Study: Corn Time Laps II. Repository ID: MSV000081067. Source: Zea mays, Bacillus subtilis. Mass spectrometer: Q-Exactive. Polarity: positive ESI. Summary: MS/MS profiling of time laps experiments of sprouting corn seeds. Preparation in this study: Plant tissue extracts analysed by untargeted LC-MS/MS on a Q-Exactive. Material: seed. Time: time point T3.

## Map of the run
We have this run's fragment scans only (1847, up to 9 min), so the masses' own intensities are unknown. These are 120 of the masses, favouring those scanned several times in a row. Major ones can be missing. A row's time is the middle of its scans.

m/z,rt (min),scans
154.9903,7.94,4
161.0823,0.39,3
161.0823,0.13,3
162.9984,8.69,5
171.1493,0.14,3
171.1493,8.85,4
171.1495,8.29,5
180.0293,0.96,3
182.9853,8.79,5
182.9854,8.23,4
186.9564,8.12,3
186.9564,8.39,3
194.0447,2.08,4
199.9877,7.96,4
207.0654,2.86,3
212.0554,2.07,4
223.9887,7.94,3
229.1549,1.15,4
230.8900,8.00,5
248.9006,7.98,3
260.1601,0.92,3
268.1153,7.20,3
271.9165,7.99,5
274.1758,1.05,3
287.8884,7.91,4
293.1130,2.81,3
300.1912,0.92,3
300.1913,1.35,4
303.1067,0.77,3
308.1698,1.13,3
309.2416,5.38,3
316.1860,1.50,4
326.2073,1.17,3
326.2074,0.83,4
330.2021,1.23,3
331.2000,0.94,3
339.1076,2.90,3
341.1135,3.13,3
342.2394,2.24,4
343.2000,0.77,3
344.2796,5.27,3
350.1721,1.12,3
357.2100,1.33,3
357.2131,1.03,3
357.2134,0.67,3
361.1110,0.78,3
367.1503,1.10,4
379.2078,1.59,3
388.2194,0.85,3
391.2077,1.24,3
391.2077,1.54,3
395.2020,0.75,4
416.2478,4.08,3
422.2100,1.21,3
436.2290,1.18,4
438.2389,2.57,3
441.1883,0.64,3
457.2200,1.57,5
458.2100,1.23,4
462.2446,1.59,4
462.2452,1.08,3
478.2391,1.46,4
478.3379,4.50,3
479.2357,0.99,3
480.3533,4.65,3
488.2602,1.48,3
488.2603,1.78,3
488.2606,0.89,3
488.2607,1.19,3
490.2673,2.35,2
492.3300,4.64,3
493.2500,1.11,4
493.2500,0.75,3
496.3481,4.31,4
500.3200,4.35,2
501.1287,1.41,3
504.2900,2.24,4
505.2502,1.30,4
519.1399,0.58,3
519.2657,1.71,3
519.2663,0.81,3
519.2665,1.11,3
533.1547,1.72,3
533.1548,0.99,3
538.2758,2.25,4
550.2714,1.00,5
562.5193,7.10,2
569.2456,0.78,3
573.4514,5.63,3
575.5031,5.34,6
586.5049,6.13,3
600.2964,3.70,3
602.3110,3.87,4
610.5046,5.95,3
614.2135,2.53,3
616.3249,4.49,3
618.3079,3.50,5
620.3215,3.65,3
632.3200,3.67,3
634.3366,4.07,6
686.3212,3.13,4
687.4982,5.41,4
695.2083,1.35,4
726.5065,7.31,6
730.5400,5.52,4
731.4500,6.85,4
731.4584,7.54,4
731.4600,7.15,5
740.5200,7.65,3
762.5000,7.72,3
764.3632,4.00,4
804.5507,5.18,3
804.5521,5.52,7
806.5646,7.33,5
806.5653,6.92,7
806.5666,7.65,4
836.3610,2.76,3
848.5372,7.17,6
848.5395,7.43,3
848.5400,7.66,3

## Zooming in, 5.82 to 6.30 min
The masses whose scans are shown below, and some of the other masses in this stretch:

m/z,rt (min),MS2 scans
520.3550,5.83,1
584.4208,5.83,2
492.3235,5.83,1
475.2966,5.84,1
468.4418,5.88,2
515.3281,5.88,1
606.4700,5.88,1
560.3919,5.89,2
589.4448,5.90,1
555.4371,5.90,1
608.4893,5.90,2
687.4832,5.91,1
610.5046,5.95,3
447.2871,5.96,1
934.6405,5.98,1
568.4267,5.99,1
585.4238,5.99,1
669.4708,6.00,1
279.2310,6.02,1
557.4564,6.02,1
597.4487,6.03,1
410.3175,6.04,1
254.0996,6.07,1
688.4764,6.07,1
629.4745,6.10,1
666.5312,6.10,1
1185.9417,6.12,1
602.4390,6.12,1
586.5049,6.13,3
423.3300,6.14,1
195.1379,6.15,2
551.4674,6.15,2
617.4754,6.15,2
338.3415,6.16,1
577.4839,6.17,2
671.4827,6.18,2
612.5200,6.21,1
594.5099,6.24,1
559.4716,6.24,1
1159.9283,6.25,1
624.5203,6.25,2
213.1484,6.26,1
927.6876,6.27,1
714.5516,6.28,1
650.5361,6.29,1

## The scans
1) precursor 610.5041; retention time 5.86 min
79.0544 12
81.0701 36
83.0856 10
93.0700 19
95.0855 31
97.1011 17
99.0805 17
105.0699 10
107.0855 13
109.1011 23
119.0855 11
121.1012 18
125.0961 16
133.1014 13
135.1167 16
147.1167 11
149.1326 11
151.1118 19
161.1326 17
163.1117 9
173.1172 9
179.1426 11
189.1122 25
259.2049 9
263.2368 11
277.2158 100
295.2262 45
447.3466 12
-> Ion C36H68NO6+, likely [M+NH4]+ of C36H64O6; structure open. Estimated probability 0.76.
Peaks: 79.0544 C6H7+; 81.0701 C6H9+; 83.0856 C6H11+; 93.0700 C7H9+; 95.0855 C7H11+; 97.1011 C7H13+; 99.0805 C6H11O+; 105.0699 C8H9+; 107.0855 C8H11+; 109.1011 C8H13+; 119.0855 C9H11+; 121.1012 C9H13+; 125.0961 C8H13O+; 133.1014 C10H13+; 135.1167 C10H15+; 147.1167 C11H15+; 149.1326 C11H17+; 151.1118 C10H15O+; 161.1326 C12H17+; 163.1117 C11H15O+; 173.1172 C9H17O3+; 179.1426 C12H19O+; 189.1122 C9H17O4+; 259.2049 C18H27O+; 263.2368 C18H31O+; 277.2158 C18H29O2+; 295.2262 C18H31O3+

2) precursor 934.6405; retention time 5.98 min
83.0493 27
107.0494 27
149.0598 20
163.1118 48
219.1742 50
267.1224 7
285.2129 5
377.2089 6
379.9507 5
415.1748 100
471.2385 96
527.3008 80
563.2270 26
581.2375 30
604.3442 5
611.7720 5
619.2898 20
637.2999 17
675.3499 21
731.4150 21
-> [M+NH4]+ of C56H84O10, probably CC(C)(C)c1cc(CCC(=O)OCC(CO)(COC(=O)CCc2cc(C(C)(C)C)c(O)c(C(C)(C)C)c2)COC(=O)CCc2cc(C(C)(C)C)c(O)c(C(C)(C)C)c2)cc(C(C)(C)C)c1O. Estimated probability 0.74.
Possible structures for C56H84O10 [M+NH4]+ (probability): CC(C)(C)c1cc(CCC(=O)OCC(CO)(COC(=O)CCc2cc(C(C)(C)C)c(O)c(C(C)(C)C)c2)COC(=O)CCc2cc(C(C)(C)C)c(O)c(C(C)(C)C)c2)cc(C(C)(C)C)c1O 74%; not listed 26%
Peaks: 83.0493 C5H7O+; 107.0494 C7H7O+ hydroxybenzyl; 149.0598 C9H9O2+; 163.1118 C11H15O+; 219.1742 C15H23O+; 267.1224 C14H19O5+; 415.1748 C23H27O7+; 471.2385 C27H35O7+; 527.3008 C31H43O7+; 581.2375 C32H37O10+; 637.2999 C36H45O10+

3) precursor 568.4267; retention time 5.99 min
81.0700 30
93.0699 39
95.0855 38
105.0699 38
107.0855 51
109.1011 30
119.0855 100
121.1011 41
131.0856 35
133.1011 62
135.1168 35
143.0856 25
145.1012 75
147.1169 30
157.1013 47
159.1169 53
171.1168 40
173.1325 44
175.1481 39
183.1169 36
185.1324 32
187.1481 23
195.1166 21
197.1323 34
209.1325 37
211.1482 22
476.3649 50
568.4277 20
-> Low-mass fragments fit 173.1325 C13H17+, 171.1168 C13H15+, 159.1169 C12H15+, 157.1013 C12H13+, 147.1169 C11H15+, 145.1012 C11H13+, 143.0856 C11H11+, 135.1168 C10H15+, 133.1011 C10H13+, 131.0856 C10H11+, 121.1011 C9H13+, 119.0855 C9H11+, 109.1011 C8H13+, 107.0855 C8H11+, 105.0699 C8H9+, 95.0855 C7H11+, 93.0699 C7H9+, 81.0700 C6H9+. Ranked ion formulas (unconfirmed): C38H54N3O+, score 0.09.

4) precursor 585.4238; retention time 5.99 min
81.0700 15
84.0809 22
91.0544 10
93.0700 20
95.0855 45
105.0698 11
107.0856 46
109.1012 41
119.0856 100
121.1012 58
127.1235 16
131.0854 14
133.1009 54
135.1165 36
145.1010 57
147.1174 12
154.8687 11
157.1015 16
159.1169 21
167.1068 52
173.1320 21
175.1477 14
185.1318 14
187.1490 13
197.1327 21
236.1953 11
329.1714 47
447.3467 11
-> Low-mass fragments fit 173.1320 C13H17+, 159.1169 C12H15+, 157.1015 C12H13+, 147.1174 C11H15+, 145.1010 C11H13+, 135.1165 C10H15+, 133.1009 C10H13+, 131.0854 C10H11+, 127.1235 C7H15N2+, 121.1012 C9H13+, 119.0856 C9H11+, 109.1012 C8H13+, 107.0856 C8H11+, 105.0698 C8H9+, 95.0855 C7H11+, 93.0700 C7H9+, 91.0544 C7H7+, 84.0809 C5H10N+, 81.0700 C6H9+.

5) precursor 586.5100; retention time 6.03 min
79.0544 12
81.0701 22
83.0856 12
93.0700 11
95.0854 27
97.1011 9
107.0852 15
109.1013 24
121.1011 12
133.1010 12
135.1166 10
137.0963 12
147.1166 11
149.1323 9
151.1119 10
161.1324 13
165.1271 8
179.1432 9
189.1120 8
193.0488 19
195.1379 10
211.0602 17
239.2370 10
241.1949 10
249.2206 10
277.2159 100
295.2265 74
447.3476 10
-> Low-mass fragments fit 161.1324 C12H17+, 151.1119 C10H15O+, 149.1323 C11H17+, 147.1166 C11H15+, 137.0963 C9H13O+, 135.1166 C10H15+, 133.1010 C10H13+, 121.1011 C9H13+, 109.1013 C8H13+, 107.0852 C8H11+, 97.1011 C7H13+, 95.0854 C7H11+, 93.0700 C7H9+, 83.0856 C6H11+, 81.0701 C6H9+, 79.0544 C6H7+.

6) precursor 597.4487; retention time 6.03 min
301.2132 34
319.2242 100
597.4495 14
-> Ion formula probably C36H62NaO5+. A better scan would help confirm this. Estimated probability 0.70.
Peaks: 301.2132 C18H30NaO2+; 319.2242 C18H32NaO3+; 597.4495 C36H62NaO5+ (precursor)

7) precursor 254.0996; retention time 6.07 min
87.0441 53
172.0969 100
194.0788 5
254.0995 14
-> [M+Na]+ of C10H17NO5; best candidate, uncertain: 2-[acetyl(2-acetyloxyethyl)amino]ethyl acetate, CC(=O)OCCN(CCOC(C)=O)C(C)=O. Estimated probability 0.65.
Possible structures for C10H17NO5 [M+Na]+ (probability): 2-[acetyl(2-acetyloxyethyl)amino]ethyl acetate, CC(=O)OCCN(CCOC(C)=O)C(C)=O 65%; not listed 35%
Peaks: 87.0441 C4H7O2+; 172.0969 C8H14NO3+; 194.0788 C8H13NNaO3+; 254.0995 C10H17NNaO5+ (precursor)

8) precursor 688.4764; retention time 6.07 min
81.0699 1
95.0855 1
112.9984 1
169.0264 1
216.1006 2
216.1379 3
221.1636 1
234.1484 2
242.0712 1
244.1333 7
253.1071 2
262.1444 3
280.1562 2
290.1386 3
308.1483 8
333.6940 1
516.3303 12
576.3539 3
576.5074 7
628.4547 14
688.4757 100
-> Precursor loses C2H4O2 to 628.4547. Low-mass fragments fit 95.0855 C7H11+, 81.0699 C6H9+.

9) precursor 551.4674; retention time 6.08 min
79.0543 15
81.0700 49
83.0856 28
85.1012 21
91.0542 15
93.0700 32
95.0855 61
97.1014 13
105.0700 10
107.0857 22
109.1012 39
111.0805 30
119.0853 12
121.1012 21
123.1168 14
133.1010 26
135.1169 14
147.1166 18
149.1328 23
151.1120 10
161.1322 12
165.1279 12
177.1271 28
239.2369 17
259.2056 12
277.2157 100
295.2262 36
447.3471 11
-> Ion formula probably C34H63O5+. Estimated probability 0.68.
Peaks: 79.0543 C6H7+; 81.0700 C6H9+; 83.0856 C6H11+; 85.1012 C6H13+; 91.0542 C7H7+; 93.0700 C7H9+; 95.0855 C7H11+; 97.1014 C7H13+; 105.0700 C8H9+; 107.0857 C8H11+; 109.1012 C8H13+; 111.0805 C7H11O+; 119.0853 C9H11+; 121.1012 C9H13+; 123.1168 C9H15+; 133.1010 C10H13+; 135.1169 C10H15+; 147.1166 C11H15+; 149.1328 C11H17+; 151.1120 C10H15O+; 161.1322 C12H17+; 165.1279 C11H17O+; 177.1271 C12H17O+; 239.2369 C16H31O+; 259.2056 C18H27O+; 277.2157 C18H29O2+; 295.2262 C18H31O3+

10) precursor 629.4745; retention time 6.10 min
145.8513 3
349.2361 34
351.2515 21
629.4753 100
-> Ion formula probably C37H66NaO6+. Another ion of the same compound would help confirm this. Estimated probability 0.71.

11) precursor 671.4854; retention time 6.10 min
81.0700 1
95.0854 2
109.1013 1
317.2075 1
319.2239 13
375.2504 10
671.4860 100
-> Ion formula probably C39H68NaO7+.
Peaks: 81.0700 C6H9+; 95.0854 C7H11+; 109.1013 C8H13+; 317.2075 C18H30NaO3+; 319.2239 C18H32NaO3+; 375.2504 C21H36NaO4+; 671.4860 C39H68NaO7+ (precursor)

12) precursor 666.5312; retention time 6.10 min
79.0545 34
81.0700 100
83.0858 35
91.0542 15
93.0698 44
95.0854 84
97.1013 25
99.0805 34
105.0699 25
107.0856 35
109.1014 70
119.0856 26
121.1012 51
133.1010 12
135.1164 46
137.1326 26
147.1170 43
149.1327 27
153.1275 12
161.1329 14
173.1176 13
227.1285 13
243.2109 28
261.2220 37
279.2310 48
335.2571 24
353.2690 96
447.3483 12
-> Ion formula probably C39H72NO7+.
Peaks: 79.0545 C6H7+; 81.0700 C6H9+; 83.0858 C6H11+; 91.0542 C7H7+; 93.0698 C7H9+; 95.0854 C7H11+; 97.1013 C7H13+; 99.0805 C6H11O+; 105.0699 C8H9+; 107.0856 C8H11+; 109.1014 C8H13+; 119.0856 C9H11+; 121.1012 C9H13+; 133.1010 C10H13+; 135.1164 C10H15+; 137.1326 C10H17+; 147.1170 C11H15+; 149.1327 C11H17+; 153.1275 C10H17O+; 161.1329 C12H17+; 173.1176 C9H17O3+; 227.1285 C12H19O4+; 243.2109 C18H27+; 261.2220 C18H29O+; 279.2310 C18H31O2+; 335.2571 C21H35O3+; 353.2690 C21H37O4+; 447.3483 C28H47O4+

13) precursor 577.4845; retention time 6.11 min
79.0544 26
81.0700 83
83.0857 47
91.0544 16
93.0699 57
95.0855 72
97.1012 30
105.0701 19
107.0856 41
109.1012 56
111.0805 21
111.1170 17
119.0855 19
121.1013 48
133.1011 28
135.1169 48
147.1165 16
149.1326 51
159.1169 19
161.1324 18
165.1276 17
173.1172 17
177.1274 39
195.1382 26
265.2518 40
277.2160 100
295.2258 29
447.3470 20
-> Ion formula probably C36H65O5+. A better scan would help confirm this. Estimated probability 0.80.
Peaks: 79.0544 C6H7+; 81.0700 C6H9+; 83.0857 C6H11+; 91.0544 C7H7+; 93.0699 C7H9+; 95.0855 C7H11+; 97.1012 C7H13+; 105.0701 C8H9+; 107.0856 C8H11+; 109.1012 C8H13+; 111.0805 C7H11O+; 111.1170 C8H15+; 119.0855 C9H11+; 121.1013 C9H13+; 133.1011 C10H13+; 135.1169 C10H15+; 147.1165 C11H15+; 149.1326 C11H17+; 159.1169 C12H15+; 161.1324 C12H17+; 165.1276 C11H17O+; 173.1172 C9H17O3+; 177.1274 C12H17O+; 195.1382 C12H19O2+; 265.2518 C18H33O+; 277.2160 C18H29O2+; 295.2258 C18H31O3+; 447.3470 C28H47O4+

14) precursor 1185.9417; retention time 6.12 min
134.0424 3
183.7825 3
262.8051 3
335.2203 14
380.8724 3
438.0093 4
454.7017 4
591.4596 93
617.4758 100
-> Ion formula probably C72H129O12+. Another ion of the same compound would help confirm this. Much of the strong signal is not assigned to this ion.

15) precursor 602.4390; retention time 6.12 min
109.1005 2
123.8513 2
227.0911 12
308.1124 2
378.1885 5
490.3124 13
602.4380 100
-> Ion formula probably C34H61NNaO6+. Estimated probability 0.74.
Possible structures for C34H61NO6 [M+Na]+ (probability): N-(2,3-dihydroxypropyl)-3,4,5-trioctoxybenzamide, CCCCCCCCOc1cc(C(=O)NCC(O)CO)cc(OCCCCCCCC)c1OCCCCCCCC 13%; not listed 87%
Peaks: 109.1005 C8H13+; 227.0911 C11H15O5+; 378.1885 C18H29NNaO6+; 490.3124 C26H45NNaO6+; 602.4380 C34H61NNaO6+ (precursor)

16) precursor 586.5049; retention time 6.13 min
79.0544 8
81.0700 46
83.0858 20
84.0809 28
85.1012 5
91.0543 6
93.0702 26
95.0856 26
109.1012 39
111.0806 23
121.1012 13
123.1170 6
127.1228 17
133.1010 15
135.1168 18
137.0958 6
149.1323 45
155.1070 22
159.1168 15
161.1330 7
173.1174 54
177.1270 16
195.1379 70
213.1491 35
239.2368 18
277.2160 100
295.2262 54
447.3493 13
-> Ion formula C34H68NO6+; adduct and structure open. A better scan would help confirm this. Estimated probability 0.90.
Peaks: 79.0544 C6H7+; 81.0700 C6H9+; 83.0858 C6H11+; 85.1012 C6H13+; 91.0543 C7H7+; 93.0702 C7H9+; 95.0856 C7H11+; 109.1012 C8H13+; 111.0806 C7H11O+; 121.1012 C9H13+; 123.1170 C9H15+; 133.1010 C10H13+; 135.1168 C10H15+; 137.0958 C9H13O+; 149.1323 C11H17+; 155.1070 C9H15O2+; 159.1168 C12H15+; 161.1330 C12H17+; 173.1174 C9H17O3+; 177.1270 C12H17O+; 195.1379 C12H19O2+; 213.1491 C12H21O3+; 239.2368 C16H31O+; 277.2160 C18H29O2+; 295.2262 C18H31O3+

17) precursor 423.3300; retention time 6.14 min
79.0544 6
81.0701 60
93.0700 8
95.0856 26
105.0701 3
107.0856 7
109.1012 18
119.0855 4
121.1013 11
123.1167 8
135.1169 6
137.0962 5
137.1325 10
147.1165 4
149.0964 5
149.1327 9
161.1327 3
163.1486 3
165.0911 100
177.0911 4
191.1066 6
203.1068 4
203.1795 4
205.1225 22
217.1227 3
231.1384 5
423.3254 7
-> Low-mass fragments fit 149.1327 C11H17+, 137.1325 C10H17+, 137.0962 C9H13O+, 135.1169 C10H15+, 123.1167 C9H15+, 121.1013 C9H13+, 109.1012 C8H13+, 107.0856 C8H11+, 95.0856 C7H11+, 93.0700 C7H9+, 81.0701 C6H9+, 79.0544 C6H7+. Ranked ion formulas (unconfirmed): C22H47O7+, score 0.45.

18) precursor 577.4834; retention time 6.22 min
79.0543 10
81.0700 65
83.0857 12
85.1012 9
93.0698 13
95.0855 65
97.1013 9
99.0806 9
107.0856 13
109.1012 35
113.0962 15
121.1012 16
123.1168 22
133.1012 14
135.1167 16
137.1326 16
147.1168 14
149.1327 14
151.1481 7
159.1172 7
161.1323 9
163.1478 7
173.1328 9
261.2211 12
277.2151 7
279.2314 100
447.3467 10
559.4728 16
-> Ion formula probably C36H65O5+. Estimated probability 0.90.
Peaks: 79.0543 C6H7+; 81.0700 C6H9+; 83.0857 C6H11+; 85.1012 C6H13+; 93.0698 C7H9+; 95.0855 C7H11+; 97.1013 C7H13+; 99.0806 C6H11O+; 107.0856 C8H11+; 109.1012 C8H13+; 113.0962 C7H13O+; 121.1012 C9H13+; 123.1168 C9H15+; 133.1012 C10H13+; 135.1167 C10H15+; 137.1326 C10H17+; 147.1168 C11H15+; 149.1327 C11H17+; 151.1481 C11H19+; 159.1172 C12H15+; 161.1323 C12H17+; 163.1478 C12H19+; 173.1328 C13H17+; 261.2211 C18H29O+; 277.2151 C18H29O2+; 279.2314 C18H31O2+; 447.3467 C28H47O4+; 559.4728 C36H63O4+

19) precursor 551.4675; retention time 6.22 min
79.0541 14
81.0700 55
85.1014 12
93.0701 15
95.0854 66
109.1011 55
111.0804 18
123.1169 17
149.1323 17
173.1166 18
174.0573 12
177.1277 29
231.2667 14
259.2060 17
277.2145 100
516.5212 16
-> Ion formula probably C34H63O5+. A better scan would help confirm this. Estimated probability 0.66.
Peaks: 79.0541 C6H7+; 81.0700 C6H9+; 85.1014 C6H13+; 93.0701 C7H9+; 95.0854 C7H11+; 109.1011 C8H13+; 111.0804 C7H11O+; 123.1169 C9H15+; 149.1323 C11H17+; 173.1166 C9H17O3+; 177.1277 C12H17O+; 259.2060 C18H27O+

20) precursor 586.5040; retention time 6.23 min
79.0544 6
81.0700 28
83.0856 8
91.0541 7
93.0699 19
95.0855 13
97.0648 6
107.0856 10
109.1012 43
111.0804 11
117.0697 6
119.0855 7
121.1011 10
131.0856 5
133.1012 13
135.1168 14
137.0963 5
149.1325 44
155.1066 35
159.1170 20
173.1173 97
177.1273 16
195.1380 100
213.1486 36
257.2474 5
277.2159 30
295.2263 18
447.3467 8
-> Ion C34H68NO6+, likely [M+NH4]+ of C34H64O6; structure open. A better scan would help confirm this. Estimated probability 0.85.
Peaks: 79.0544 C6H7+; 81.0700 C6H9+; 83.0856 C6H11+; 91.0541 C7H7+; 93.0699 C7H9+; 95.0855 C7H11+; 97.0648 C6H9O+; 107.0856 C8H11+; 109.1012 C8H13+; 111.0804 C7H11O+; 117.0697 C9H9+; 119.0855 C9H11+; 121.1011 C9H13+; 131.0856 C10H11+; 133.1012 C10H13+; 135.1168 C10H15+; 137.0963 C9H13O+; 149.1325 C11H17+; 155.1066 C9H15O2+; 159.1170 C12H15+; 173.1173 C9H17O3+; 177.1273 C12H17O+; 195.1380 C12H19O2+; 213.1486 C12H21O3+; 257.2474 C16H33O2+; 277.2159 C18H29O2+; 295.2263 C18H31O3+

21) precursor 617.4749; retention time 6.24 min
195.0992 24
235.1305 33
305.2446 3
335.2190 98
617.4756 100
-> Ion C36H66NaO6+, likely [M+Na]+ of C36H66O6; structure open. Estimated probability 0.90.
Peaks: 195.0992 C9H16NaO3+; 235.1305 C12H20NaO3+; 335.2190 C18H32NaO4+; 617.4756 C36H66NaO6+ (precursor)

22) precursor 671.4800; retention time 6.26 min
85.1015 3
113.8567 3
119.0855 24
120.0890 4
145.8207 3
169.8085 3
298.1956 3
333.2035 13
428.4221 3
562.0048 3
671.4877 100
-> Low-mass fragments fit 119.0855 C9H11+, 85.1015 C6H13+.

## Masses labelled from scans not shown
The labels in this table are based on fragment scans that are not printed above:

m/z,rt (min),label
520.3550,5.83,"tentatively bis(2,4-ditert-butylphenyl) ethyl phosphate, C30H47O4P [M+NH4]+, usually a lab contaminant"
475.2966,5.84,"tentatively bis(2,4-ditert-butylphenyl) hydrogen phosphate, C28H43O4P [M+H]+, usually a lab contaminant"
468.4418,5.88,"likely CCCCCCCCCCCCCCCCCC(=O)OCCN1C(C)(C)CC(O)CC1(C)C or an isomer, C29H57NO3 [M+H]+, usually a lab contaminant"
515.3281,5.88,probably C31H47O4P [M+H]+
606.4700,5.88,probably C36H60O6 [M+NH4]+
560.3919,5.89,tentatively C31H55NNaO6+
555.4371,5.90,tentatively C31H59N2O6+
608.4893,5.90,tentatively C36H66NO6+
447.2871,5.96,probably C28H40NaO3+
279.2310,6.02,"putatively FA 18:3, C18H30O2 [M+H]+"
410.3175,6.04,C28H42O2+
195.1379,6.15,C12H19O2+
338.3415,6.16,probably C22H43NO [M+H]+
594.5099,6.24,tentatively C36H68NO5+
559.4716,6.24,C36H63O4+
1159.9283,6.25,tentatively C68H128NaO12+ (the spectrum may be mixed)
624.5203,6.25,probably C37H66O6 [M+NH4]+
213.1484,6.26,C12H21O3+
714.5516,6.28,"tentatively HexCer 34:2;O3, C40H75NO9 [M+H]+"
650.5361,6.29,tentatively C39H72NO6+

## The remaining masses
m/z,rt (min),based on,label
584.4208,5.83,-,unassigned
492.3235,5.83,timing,"probably [M+NH4]+ of the molecule that gives 475.2966 (C28H43O4P), usually a lab contaminant"
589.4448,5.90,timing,probably [M+H]+ of the molecule that gives 606.4700 (C36H60O6)
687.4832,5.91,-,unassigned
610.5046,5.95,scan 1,probably C36H64O6 [M+NH4]+
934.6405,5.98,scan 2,"likely CC(C)(C)c1cc(CCC(=O)OCC(CO)(COC(=O)CCc2cc(C(C)(C)C)c(O)c(C(C)(C)C)c2)COC(=O)CCc2cc(C(C)(C)C)c(O)c(C(C)(C)C)c2)cc(C(C)(C)C)c1O, C56H84O10 [M+NH4]+, usually a lab contaminant"
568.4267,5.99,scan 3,unassigned
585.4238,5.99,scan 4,unassigned
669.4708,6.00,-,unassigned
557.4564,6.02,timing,probably [2M+H]+ of the molecule that gives 279.2310 (putatively FA 18:3)
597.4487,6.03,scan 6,tentatively C36H62NaO5+
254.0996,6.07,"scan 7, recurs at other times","tentatively 2-[acetyl(2-acetyloxyethyl)amino]ethyl acetate, C10H17NO5 [M+Na]+, usually a lab contaminant (perhaps background, or a peak's tail)"
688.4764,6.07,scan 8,unassigned
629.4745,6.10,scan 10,tentatively C37H66NaO6+
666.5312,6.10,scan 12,tentatively C39H72NO7+
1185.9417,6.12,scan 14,tentatively C72H129O12+ (the spectrum may be mixed)
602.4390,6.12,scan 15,tentatively C34H61NNaO6+
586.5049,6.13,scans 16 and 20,probably C34H64O6 [M+NH4]+
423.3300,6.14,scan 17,unassigned
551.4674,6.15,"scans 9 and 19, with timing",probably [M+H-H2O]+ of the molecule that gives 586.5049 (C34H64O6)
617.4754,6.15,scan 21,probably C36H66O6 [M+Na]+
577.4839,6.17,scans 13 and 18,tentatively C36H65O5+
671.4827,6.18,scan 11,tentatively C39H68NaO7+
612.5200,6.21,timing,probably [M+NH4]+ of the molecule that gives 617.4754 (C36H66O6)
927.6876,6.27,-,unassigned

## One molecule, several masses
- At 5.84 min, 2 masses probably come from one molecule, tentatively bis(2,4-ditert-butylphenyl) hydrogen phosphate (C28H43O4P), usually a lab contaminant: 475.2966 [M+H]+ and 492.3235 [M+NH4]+.
- At 5.88 min, 2 masses probably come from one molecule, C36H60O6: 606.4700 [M+NH4]+ and 589.4448 [M+H]+.
- At 6.02 min, 2 masses probably come from one molecule, putatively FA 18:3 (C18H30O2): 279.2310 [M+H]+ and 557.4564 [2M+H]+.
- At 6.13 min, 2 masses probably come from one molecule, C34H64O6: 586.5049 [M+NH4]+ and 551.4674 [M+H-H2O]+.
- At 6.15 min, 2 masses probably come from one molecule, C36H66O6: 617.4754 [M+Na]+ and 612.5200 [M+NH4]+.